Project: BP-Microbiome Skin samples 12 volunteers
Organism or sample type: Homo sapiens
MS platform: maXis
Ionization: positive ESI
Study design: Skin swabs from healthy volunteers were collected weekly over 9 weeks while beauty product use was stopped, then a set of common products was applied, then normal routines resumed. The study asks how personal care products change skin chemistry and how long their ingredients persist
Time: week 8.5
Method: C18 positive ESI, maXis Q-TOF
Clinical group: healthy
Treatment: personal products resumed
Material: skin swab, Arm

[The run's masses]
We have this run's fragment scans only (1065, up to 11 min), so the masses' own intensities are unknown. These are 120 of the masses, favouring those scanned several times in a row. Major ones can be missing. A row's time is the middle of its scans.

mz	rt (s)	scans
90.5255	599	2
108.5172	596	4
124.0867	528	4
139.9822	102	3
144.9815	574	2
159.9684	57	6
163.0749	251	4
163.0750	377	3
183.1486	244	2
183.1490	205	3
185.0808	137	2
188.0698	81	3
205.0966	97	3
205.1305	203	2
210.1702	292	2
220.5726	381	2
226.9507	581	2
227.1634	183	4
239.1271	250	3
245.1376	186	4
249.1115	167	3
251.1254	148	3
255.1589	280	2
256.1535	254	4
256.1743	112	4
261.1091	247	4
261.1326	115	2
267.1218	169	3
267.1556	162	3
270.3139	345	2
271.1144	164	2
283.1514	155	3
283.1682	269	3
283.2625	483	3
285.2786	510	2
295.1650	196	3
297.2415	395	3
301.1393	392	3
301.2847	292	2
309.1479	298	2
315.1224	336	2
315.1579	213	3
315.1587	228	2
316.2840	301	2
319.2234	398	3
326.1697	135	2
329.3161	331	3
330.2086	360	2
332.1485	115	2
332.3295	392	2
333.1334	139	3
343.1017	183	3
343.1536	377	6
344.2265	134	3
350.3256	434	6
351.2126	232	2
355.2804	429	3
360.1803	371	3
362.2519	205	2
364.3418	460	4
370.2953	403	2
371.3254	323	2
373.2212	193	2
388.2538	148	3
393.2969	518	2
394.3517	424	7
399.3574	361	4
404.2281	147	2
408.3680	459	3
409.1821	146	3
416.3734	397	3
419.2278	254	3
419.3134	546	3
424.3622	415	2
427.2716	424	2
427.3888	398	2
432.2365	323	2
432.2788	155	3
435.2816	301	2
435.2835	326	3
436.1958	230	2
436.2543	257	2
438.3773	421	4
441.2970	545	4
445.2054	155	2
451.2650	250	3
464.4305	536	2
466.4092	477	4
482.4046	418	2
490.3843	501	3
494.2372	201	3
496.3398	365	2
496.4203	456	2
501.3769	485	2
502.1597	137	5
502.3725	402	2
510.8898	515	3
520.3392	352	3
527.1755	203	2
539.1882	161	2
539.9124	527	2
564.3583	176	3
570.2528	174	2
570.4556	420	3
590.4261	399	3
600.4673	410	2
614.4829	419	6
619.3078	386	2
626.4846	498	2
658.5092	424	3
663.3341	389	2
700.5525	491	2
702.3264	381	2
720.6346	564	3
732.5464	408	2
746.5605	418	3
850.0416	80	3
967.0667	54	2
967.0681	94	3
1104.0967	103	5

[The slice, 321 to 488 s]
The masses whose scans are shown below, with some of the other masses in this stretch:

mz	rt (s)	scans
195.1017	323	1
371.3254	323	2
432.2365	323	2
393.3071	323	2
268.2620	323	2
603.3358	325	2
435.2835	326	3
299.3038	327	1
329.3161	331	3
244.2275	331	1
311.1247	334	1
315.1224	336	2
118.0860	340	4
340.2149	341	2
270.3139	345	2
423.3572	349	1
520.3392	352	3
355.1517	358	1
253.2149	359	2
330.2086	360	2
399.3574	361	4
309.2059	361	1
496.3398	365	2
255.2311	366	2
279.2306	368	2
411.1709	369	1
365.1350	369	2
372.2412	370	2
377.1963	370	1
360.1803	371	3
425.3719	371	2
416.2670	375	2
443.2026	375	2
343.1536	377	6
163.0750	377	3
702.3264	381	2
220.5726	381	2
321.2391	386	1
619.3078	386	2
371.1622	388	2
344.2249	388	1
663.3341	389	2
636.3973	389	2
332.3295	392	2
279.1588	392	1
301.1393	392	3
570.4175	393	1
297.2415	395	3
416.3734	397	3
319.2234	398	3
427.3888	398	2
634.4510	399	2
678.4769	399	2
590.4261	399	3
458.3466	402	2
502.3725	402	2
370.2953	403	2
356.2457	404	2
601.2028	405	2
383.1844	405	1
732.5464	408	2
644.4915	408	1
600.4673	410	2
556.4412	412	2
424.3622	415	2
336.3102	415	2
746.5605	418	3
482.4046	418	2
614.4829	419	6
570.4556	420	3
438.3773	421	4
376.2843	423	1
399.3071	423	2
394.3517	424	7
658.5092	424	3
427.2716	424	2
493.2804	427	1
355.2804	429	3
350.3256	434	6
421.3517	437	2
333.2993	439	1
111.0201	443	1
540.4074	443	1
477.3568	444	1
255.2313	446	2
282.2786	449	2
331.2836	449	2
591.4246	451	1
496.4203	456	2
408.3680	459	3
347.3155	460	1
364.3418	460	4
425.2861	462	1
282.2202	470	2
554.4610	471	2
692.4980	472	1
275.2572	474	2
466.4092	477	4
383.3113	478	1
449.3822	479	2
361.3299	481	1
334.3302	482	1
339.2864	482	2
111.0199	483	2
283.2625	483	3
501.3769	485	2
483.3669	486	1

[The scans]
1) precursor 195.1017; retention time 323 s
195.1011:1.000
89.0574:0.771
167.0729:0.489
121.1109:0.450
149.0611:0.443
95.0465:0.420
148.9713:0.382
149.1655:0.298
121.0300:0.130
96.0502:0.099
Ion C11H15O3+, likely [M+H]+ of C11H14O3; structure open. Much of the strong signal is not assigned to this ion.

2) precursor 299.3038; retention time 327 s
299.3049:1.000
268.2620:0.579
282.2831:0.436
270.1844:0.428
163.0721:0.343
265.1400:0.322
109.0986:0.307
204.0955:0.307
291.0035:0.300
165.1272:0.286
Composition C18H39N2O+; not identified further. This scan alone may not settle the call. Much of the strong signal is not assigned to this ion.

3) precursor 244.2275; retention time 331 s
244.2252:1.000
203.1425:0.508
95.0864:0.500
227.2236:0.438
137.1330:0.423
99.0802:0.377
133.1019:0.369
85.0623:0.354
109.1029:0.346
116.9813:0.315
Ion formula probably C14H30NO2+.

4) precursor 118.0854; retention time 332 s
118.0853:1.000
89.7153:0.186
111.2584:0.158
Ion formula probably C5H12NO2+. This scan alone may not settle the call.

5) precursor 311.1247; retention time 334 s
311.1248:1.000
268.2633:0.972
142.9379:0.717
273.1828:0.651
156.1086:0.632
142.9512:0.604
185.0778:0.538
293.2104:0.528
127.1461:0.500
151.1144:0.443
Ion formula probably C14H19N2O6+. The call may need more than this one scan. Much of the strong signal is not assigned to this ion.

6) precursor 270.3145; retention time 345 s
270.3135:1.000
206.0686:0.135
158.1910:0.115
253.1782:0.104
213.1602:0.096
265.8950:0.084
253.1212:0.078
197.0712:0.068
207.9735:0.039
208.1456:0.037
Ion formula probably C18H40N+. This scan alone may not settle the call.

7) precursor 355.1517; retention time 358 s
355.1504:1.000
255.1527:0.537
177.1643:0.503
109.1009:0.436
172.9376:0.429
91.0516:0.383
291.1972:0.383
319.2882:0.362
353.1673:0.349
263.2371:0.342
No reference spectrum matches. No confident formula. Low-mass fragments fit 109.1009 C8H13+.

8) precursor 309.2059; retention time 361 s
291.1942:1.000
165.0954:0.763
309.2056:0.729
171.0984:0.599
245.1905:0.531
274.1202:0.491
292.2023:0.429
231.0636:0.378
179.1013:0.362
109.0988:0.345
Ion formula probably C18H29O4+. Much of the strong signal is not assigned to this ion.

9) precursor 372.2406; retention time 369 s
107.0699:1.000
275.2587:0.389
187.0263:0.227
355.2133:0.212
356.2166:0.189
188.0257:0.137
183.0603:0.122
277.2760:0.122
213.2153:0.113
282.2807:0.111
[M+NH4]+ of C16H34O6S; a weak lead is 2-(2-dodecoxyethoxy)ethyl hydrogen sulfate, CCCCCCCCCCCCOCCOCCOS(=O)(=O)O or something close to it. Likely class: Organic sulfuric acids and derivatives. This scan alone may not settle the call.
Peaks: 107.0699 C4H11O3+ | 187.0263 C4H11O6S+ | 275.2587 C16H35O3+ (loss of H3NO3S) | 355.2133 C16H35O6S+ (loss of NH3)

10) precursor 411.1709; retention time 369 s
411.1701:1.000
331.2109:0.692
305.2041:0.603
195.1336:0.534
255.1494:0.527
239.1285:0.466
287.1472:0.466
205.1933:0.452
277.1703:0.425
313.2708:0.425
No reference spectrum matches. No confident formula. Precursor loses SO3 to 331.2109.

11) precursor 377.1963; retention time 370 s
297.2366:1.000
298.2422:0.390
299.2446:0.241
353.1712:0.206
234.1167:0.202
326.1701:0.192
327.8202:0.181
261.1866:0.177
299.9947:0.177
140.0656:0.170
Comes out with scan 9, and together they fit one molecule, C16H34O6S, as [M+NH4]+ there and [M+Na]+ here. That would make the ion C16H34NaO6S+.

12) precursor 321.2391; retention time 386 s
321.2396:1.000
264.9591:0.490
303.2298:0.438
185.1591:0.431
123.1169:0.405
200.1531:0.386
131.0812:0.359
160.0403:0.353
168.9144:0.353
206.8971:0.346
Ion formula probably C18H34NaO3+. This ion alone may not settle the call. Much of the strong signal is not assigned to this ion.

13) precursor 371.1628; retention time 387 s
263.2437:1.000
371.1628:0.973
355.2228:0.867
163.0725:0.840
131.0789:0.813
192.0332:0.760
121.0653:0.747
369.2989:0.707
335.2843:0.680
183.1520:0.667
Ion formula probably C25H23O3+. Possibly formed in the source. Much of the strong signal is not assigned to this ion.

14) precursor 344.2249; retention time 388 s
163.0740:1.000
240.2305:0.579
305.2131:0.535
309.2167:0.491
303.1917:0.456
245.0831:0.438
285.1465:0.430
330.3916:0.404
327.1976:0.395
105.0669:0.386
Ion formula probably C14H34NO8+. The call may need more than this one scan.

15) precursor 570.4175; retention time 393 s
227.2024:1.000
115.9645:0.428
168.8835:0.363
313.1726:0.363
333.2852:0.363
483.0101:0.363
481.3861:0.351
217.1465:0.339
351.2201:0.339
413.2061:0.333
Ion formula probably C28H60NO10+. This scan alone may not settle the call.

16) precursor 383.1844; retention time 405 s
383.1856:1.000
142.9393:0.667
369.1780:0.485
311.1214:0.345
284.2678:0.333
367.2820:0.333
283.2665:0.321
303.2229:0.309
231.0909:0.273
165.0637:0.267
Ion formula probably C21H28NaO5+. This scan alone may not settle the call. Much of the strong signal is not assigned to this ion.

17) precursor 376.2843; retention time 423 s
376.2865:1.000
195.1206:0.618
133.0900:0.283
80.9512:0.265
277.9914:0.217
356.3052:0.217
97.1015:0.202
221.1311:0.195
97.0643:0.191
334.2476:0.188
Ion formula probably C23H38NO3+. This scan alone may not settle the call. Much of the strong signal is not assigned to this ion.

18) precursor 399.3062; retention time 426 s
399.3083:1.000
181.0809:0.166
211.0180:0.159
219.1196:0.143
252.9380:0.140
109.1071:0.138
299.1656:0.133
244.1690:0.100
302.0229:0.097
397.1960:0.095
Ion formula probably C21H44NaO5+. This ion alone may not settle the call.

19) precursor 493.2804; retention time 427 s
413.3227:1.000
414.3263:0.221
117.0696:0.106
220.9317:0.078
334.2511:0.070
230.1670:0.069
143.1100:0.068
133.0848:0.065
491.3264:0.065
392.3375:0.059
Ion C22H46NaO8S+, likely [M+Na]+ of C22H46O8S; structure open. Likely class: Organic sulfuric acids and derivatives. This scan alone may not settle the call.
Chance of each structure for C22H46O8S [M+Na]+: CCCCCCCCCCCCCCOCCOCCOCCOCCOS(=O)(=O)O, p=0.36 | something else, p=0.64
Peaks: 117.0696 C9H9+ | 133.0848 C6H13O3+ | 413.3227 C22H46NaO5+ (loss of SO3)

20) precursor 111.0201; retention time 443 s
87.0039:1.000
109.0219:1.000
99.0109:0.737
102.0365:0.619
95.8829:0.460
Ion formula probably C2H8O3P+. This scan alone may not settle the call. Much of the strong signal is not assigned to this ion.

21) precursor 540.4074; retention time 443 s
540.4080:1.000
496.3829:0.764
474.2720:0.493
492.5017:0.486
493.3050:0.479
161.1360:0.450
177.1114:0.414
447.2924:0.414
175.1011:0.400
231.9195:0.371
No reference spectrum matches. No confident formula.

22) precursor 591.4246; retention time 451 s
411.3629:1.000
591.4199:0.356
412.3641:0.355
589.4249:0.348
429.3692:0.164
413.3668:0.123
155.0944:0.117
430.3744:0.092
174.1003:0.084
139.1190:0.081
Ion formula probably C35H59O7+. This scan alone may not settle the call.
Chance of each structure for C35H58O7 [M+H]+: CCC(CCC(C)C1CCC2C3C(=O)C=C4CC(OC5OC(CO)C(O)C(O)C5O)CCC4(C)C3CCC12C)C(C)C, p=0.11 | something else, p=0.89
Peaks: 411.3629 C29H47O+ | 429.3692 C29H49O2+ | 591.4199 C35H59O7+ (precursor)

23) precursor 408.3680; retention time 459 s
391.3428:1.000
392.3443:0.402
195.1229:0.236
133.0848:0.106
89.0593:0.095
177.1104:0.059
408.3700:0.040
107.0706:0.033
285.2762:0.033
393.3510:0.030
[M+NH4]+ of C22H46O5; a weak lead is 2-[2-[2-(2-tetradecoxyethoxy)ethoxy]ethoxy]ethanol, CCCCCCCCCCCCCCOCCOCCOCCOCCO or something close to it. Likely class: Organooxygen compounds.
Peaks: 195.1229 C8H19O5+ | 391.3428 C22H47O5+ (loss of NH3) | 408.3700 C22H50NO5+ (precursor)

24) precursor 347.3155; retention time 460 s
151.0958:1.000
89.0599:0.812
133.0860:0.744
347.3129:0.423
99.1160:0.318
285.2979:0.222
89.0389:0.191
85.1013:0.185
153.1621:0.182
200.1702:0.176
Likely 2-[2-(2-tetradecoxyethoxy)ethoxy]ethanol, CCCCCCCCCCCCCCOCCOCCOCCO or a close isomer (C20H42O4, [M+H]+).
Peaks: 85.1013 C6H13+ | 99.1160 C7H15+ | 151.0958 C6H15O4+ | 153.1621 C11H21+ | 347.3129 C20H43O4+ (precursor)

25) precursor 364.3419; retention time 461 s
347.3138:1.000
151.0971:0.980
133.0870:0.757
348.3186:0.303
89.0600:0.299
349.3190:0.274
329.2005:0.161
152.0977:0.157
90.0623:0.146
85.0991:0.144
Elutes with scan 24, and the two masses fit one molecule, C20H42O4, as [M+H]+ there and [M+NH4]+ here. That would make the ion C20H46NO4+.
Chance of each structure for C20H42O4 [M+NH4]+: 2-[2-(2-tetradecoxyethoxy)ethoxy]ethanol, CCCCCCCCCCCCCCOCCOCCOCCO, p=0.44 | something else, p=0.56
Peaks: 151.0971 C6H15O4+ | 347.3138 C20H43O4+ (loss of NH3)

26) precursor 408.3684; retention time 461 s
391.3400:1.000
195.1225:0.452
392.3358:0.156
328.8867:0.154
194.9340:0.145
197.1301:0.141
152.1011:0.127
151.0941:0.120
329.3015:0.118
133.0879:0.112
Ion formula probably C22H50NO5+.

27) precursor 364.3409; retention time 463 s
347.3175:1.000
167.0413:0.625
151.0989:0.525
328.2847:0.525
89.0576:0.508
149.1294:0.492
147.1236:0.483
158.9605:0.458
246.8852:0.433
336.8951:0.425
Appears at about the same time as scan 24, and the two masses fit one molecule, C20H42O4, as [M+H]+ there and [M+NH4]+ here. So this ion is probably C20H46NO4+.

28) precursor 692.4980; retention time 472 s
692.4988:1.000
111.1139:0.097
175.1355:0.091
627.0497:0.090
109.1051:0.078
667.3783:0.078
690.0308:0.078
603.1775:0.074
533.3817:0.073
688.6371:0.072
Ion formula probably C34H71NNaO11+. This ion alone may not settle the call.

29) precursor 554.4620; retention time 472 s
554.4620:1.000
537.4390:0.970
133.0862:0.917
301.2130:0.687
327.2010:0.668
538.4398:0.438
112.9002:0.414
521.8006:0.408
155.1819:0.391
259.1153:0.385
Composition C29H64NO8+; not identified further. This scan alone may not settle the call.

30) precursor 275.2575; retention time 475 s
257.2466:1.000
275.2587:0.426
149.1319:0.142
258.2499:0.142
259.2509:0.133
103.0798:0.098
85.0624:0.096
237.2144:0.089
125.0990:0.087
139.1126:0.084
Ion formula probably C16H35O3+.
Peaks: 139.1126 C9H15O+ | 149.1319 C11H17+ | 257.2466 C16H33O2+ (loss of H2O) | 275.2587 C16H35O3+ (precursor)

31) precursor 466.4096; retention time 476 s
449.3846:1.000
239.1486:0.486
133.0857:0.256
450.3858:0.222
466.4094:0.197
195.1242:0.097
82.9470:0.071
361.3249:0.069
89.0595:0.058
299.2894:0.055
Ion C25H56NO6+, likely [M+NH4]+ of C25H52O6; structure open.
Chance of each structure for C25H52O6 [M+NH4]+: CCCCCCCCCCCCCCCOCCOCCOCCOCCOCCO, p=0.48 | CC(C)CCCC(C)CCCC(C)CCOCCOCCOCCOCCOCCO, p=0.04 | something else, p=0.48
Peaks: 195.1242 C8H19O5+ | 239.1486 C10H23O6+ | 449.3846 C25H53O6+ (loss of NH3) | 466.4094 C25H56NO6+ (precursor)

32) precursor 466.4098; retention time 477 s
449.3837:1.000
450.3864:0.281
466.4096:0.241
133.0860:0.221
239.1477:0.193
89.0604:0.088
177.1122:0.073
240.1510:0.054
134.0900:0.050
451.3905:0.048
[M+NH4]+ of C25H52O6; a weak lead is CCCCCCCCCCCCCCCOCCOCCOCCOCCOCCO or something close to it. Likely class: Organooxygen compounds.
Peaks: 239.1477 C10H23O6+ | 449.3837 C25H53O6+ (loss of NH3) | 466.4096 C25H56NO6+ (precursor)

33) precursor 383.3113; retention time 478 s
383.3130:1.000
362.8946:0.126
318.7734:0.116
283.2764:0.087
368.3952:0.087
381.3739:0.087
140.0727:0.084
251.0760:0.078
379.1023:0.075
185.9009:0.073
Ion formula probably C21H44NaO4+. This ion alone may not settle the call.

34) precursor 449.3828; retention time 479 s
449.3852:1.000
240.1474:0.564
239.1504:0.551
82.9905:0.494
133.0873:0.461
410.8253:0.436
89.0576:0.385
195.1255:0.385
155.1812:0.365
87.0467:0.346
Elutes with scan 32, and the two masses fit one molecule, C25H52O6, as [M+NH4]+ there and [M+H]+ here. So this ion is probably C25H53O6+.

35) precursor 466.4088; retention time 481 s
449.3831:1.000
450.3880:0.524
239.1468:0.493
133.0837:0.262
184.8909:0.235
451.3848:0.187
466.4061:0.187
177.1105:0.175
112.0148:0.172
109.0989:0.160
Composition C25H56NO6+; not identified further. This scan alone may not settle the call.

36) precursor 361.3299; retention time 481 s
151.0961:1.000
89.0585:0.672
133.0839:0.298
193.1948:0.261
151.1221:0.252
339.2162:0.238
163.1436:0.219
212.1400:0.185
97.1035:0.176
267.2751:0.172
[M+H]+ of C21H44O4; a weak lead is 2-[2-(2-pentadecoxyethoxy)ethoxy]ethanol, CCCCCCCCCCCCCCCOCCOCCOCCO or something close to it.

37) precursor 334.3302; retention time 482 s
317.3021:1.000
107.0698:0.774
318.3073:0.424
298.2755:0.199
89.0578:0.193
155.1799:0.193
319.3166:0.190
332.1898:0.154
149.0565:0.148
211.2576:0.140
Ion formula probably C19H44NO3+. This scan alone may not settle the call.
Peaks: 107.0698 C4H11O3+ | 155.1799 C11H23+ | 317.3021 C19H41O3+ (loss of NH3)

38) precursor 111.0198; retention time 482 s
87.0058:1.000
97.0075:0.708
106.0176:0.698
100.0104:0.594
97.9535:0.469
Ion formula probably C2H8O3P+. This scan alone may not settle the call. Much of the strong signal is not assigned to this ion.

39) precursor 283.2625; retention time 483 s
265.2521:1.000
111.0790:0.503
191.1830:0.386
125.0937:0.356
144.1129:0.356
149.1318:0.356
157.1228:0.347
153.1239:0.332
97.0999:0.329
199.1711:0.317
Composition C18H35O2+; not identified further. Possibly formed in the source.

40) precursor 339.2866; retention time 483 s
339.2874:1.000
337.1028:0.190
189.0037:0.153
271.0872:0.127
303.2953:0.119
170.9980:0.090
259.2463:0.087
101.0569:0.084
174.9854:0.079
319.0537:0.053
Ion formula probably C19H40NaO3+. This ion alone may not settle the call.

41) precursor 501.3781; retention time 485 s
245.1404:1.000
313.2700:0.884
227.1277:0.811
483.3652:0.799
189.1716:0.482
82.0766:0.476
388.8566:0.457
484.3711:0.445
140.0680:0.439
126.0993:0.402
Composition C28H53O7+; not identified further. This ion alone may not settle the call. Much of the strong signal is not assigned to this ion.

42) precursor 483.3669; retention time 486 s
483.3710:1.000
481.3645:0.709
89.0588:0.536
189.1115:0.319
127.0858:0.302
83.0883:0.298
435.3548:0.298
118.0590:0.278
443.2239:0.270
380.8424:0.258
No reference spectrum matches. No confident formula. Low-mass fragments fit 89.0588 C4H9O2+. Often a marker: 89.0588 (polyethylene glycol unit); isomers are possible.

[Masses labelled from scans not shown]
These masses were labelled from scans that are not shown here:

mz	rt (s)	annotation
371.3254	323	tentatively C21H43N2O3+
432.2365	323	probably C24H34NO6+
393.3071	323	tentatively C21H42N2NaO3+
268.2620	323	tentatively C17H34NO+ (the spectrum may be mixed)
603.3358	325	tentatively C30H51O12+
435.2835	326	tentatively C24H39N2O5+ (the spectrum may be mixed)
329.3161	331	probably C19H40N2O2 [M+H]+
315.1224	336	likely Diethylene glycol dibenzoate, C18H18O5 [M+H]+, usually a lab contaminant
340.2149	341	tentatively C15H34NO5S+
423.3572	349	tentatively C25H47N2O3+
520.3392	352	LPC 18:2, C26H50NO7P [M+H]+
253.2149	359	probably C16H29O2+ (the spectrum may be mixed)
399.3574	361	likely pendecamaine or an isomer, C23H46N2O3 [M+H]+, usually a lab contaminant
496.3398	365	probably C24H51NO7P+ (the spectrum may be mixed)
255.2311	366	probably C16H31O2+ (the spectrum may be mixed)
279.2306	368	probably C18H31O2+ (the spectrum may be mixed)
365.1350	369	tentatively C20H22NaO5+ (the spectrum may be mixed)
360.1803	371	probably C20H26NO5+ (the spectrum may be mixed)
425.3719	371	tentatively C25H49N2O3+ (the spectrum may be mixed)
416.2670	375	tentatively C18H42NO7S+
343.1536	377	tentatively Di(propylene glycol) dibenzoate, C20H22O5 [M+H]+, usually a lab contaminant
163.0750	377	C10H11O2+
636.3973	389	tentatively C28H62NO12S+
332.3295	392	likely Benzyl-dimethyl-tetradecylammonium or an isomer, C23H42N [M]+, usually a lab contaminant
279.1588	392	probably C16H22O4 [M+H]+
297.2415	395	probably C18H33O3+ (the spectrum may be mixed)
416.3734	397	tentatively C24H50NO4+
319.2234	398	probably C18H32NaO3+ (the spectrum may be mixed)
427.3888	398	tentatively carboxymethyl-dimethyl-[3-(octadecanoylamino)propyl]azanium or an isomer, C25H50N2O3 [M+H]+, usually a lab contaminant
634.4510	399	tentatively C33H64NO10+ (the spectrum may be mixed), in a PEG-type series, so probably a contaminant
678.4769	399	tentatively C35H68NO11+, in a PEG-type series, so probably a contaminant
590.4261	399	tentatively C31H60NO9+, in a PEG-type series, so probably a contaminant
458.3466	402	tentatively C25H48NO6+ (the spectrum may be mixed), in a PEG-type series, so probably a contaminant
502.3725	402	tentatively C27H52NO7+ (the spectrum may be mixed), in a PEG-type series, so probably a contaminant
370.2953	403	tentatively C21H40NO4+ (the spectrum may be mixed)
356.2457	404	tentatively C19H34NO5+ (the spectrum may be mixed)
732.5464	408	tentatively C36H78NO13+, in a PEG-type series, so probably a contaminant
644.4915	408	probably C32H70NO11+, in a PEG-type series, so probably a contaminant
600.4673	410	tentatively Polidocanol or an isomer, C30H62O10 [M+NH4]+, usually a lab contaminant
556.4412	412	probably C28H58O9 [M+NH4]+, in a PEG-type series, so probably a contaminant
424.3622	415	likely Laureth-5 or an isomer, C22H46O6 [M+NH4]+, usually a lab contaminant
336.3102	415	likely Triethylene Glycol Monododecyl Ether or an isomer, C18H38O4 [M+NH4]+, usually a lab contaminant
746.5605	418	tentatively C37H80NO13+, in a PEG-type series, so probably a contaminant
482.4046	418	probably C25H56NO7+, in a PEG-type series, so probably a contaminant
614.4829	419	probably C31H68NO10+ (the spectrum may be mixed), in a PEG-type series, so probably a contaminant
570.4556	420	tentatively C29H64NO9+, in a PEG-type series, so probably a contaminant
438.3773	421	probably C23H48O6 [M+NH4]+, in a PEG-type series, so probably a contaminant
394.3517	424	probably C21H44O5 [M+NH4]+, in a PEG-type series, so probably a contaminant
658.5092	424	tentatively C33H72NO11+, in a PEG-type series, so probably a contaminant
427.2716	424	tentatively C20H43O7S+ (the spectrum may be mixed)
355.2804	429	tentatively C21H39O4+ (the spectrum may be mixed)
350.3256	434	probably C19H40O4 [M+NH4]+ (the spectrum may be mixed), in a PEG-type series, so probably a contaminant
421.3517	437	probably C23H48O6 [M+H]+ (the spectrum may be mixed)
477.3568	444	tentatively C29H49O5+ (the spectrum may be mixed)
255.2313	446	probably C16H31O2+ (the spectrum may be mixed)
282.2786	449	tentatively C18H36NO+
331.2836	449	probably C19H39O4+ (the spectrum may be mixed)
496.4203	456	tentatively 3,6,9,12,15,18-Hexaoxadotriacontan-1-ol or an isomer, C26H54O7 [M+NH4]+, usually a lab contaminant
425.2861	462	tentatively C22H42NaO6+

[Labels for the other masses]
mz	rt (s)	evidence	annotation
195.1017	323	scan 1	probably C11H14O3 [M+H]+ (the spectrum may be mixed)
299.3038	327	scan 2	probably C18H39N2O+ (the spectrum may be mixed)
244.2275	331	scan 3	tentatively C14H30NO2+
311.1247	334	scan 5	tentatively C14H19N2O6+ (the spectrum may be mixed)
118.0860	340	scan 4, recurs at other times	tentatively C5H12NO2+ (perhaps background, or a peak's tail)
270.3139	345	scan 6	tentatively C18H40N+
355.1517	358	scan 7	unknown
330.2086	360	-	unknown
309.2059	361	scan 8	tentatively C18H29O4+ (the spectrum may be mixed)
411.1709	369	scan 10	unknown
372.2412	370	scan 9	tentatively 2-(2-dodecoxyethoxy)ethyl hydrogen sulfate or an isomer, C16H34O6S [M+NH4]+, usually a lab contaminant
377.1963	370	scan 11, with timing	probably [M+Na]+ of the molecule that gives 372.2412 (tentatively 2-(2-dodecoxyethoxy)ethyl hydrogen sulfate or an isomer), usually a lab contaminant
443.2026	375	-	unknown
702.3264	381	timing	probably [2M+NH4]+ of the molecule that gives 343.1536 (tentatively Di(propylene glycol) dibenzoate), usually a lab contaminant
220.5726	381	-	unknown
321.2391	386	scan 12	tentatively C18H34NaO3+ (the spectrum may be mixed)
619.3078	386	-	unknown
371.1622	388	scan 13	tentatively C25H23O3+ (the spectrum may be mixed)
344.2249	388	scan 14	tentatively C14H34NO8+
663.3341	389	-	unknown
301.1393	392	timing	probably [M+Na]+ of the molecule that gives 279.1588 (C16H22O4)
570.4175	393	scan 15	tentatively C28H60NO10+
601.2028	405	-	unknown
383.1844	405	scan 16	tentatively C21H28NaO5+ (the spectrum may be mixed)
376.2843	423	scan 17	tentatively C23H38NO3+ (the spectrum may be mixed)
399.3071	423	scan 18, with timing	probably [M+Na]+ of the molecule that gives 394.3517 (C21H44O5), in a PEG-type series, so probably a contaminant
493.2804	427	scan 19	probably C22H46O8S [M+Na]+
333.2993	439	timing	probably [M+H]+ of the molecule that gives 350.3256 (C19H40O4), in a PEG-type series, so probably a contaminant
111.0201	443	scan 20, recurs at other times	tentatively C2H8O3P+ (the spectrum may be mixed) (perhaps background, or a peak's tail)
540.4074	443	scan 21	unknown
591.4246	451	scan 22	tentatively C35H59O7+
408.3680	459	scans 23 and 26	tentatively 2-[2-[2-(2-tetradecoxyethoxy)ethoxy]ethoxy]ethanol or an isomer, C22H46O5 [M+NH4]+, usually a lab contaminant
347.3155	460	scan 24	likely 2-[2-(2-tetradecoxyethoxy)ethoxy]ethanol or an isomer, C20H42O4 [M+H]+, usually a lab contaminant
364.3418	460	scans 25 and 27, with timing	probably [M+NH4]+ of the molecule that gives 347.3155 (likely 2-[2-(2-tetradecoxyethoxy)ethoxy]ethanol or an isomer), usually a lab contaminant
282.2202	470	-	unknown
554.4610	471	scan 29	probably C29H64NO8+, in a PEG-type series, so probably a contaminant
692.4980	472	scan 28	tentatively C34H71NNaO11+
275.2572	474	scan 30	tentatively C16H35O3+
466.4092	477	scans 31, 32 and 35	tentatively CCCCCCCCCCCCCCCOCCOCCOCCOCCOCCO or an isomer, C25H52O6 [M+NH4]+, usually a lab contaminant
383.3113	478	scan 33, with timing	probably [M+Na]+ of the molecule that gives 361.3299 (tentatively 2-[2-(2-pentadecoxyethoxy)ethoxy]ethanol or an isomer), usually a lab contaminant
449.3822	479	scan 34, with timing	probably [M+H]+ of the molecule that gives 466.4092 (tentatively CCCCCCCCCCCCCCCOCCOCCOCCOCCOCCO or an isomer), usually a lab contaminant
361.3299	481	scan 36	tentatively 2-[2-(2-pentadecoxyethoxy)ethoxy]ethanol or an isomer, C21H44O4 [M+H]+, usually a lab contaminant
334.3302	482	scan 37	tentatively C19H44NO3+, in a PEG-type series, so probably a contaminant
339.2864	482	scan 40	tentatively C19H40NaO3+
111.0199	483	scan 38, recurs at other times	tentatively C2H8O3P+ (the spectrum may be mixed) (perhaps background, or a peak's tail)
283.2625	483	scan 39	probably C18H35O2+
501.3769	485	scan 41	probably C28H53O7+ (the spectrum may be mixed)
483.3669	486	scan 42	unknown

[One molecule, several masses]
- At 370 s, 2 masses probably come from one molecule, tentatively 2-(2-dodecoxyethoxy)ethyl hydrogen sulfate or an isomer (C16H34O6S), usually a lab contaminant: 372.2412 [M+NH4]+ and 377.1963 [M+Na]+.
- At 377 s, 2 masses probably come from one molecule, tentatively Di(propylene glycol) dibenzoate (C20H22O5), usually a lab contaminant: 343.1536 [M+H]+ and 702.3264 [2M+NH4]+.
- At 392 s, 2 masses probably come from one molecule, C16H22O4: 279.1588 [M+H]+ and 301.1393 [M+Na]+.
- At 424 s, 2 masses probably come from one molecule, C21H44O5, in a PEG-type series, so probably a contaminant: 394.3517 [M+NH4]+ and 399.3071 [M+Na]+.
- At 434 s, 2 masses probably come from one molecule, C19H40O4, in a PEG-type series, so probably a contaminant: 350.3256 [M+NH4]+ and 333.2993 [M+H]+.
- At 460 s, 2 masses probably come from one molecule, likely 2-[2-(2-tetradecoxyethoxy)ethoxy]ethanol or an isomer (C20H42O4), usually a lab contaminant: 347.3155 [M+H]+ and 364.3418 [M+NH4]+.
- At 477 s, 2 masses probably come from one molecule, tentatively CCCCCCCCCCCCCCCOCCOCCOCCOCCOCCO or an isomer (C25H52O6), usually a lab contaminant: 466.4092 [M+NH4]+ and 449.3822 [M+H]+.
- At 481 s, 2 masses probably come from one molecule, tentatively 2-[2-(2-pentadecoxyethoxy)ethoxy]ethanol or an isomer (C21H44O4), usually a lab contaminant: 361.3299 [M+H]+ and 383.3113 [M+Na]+.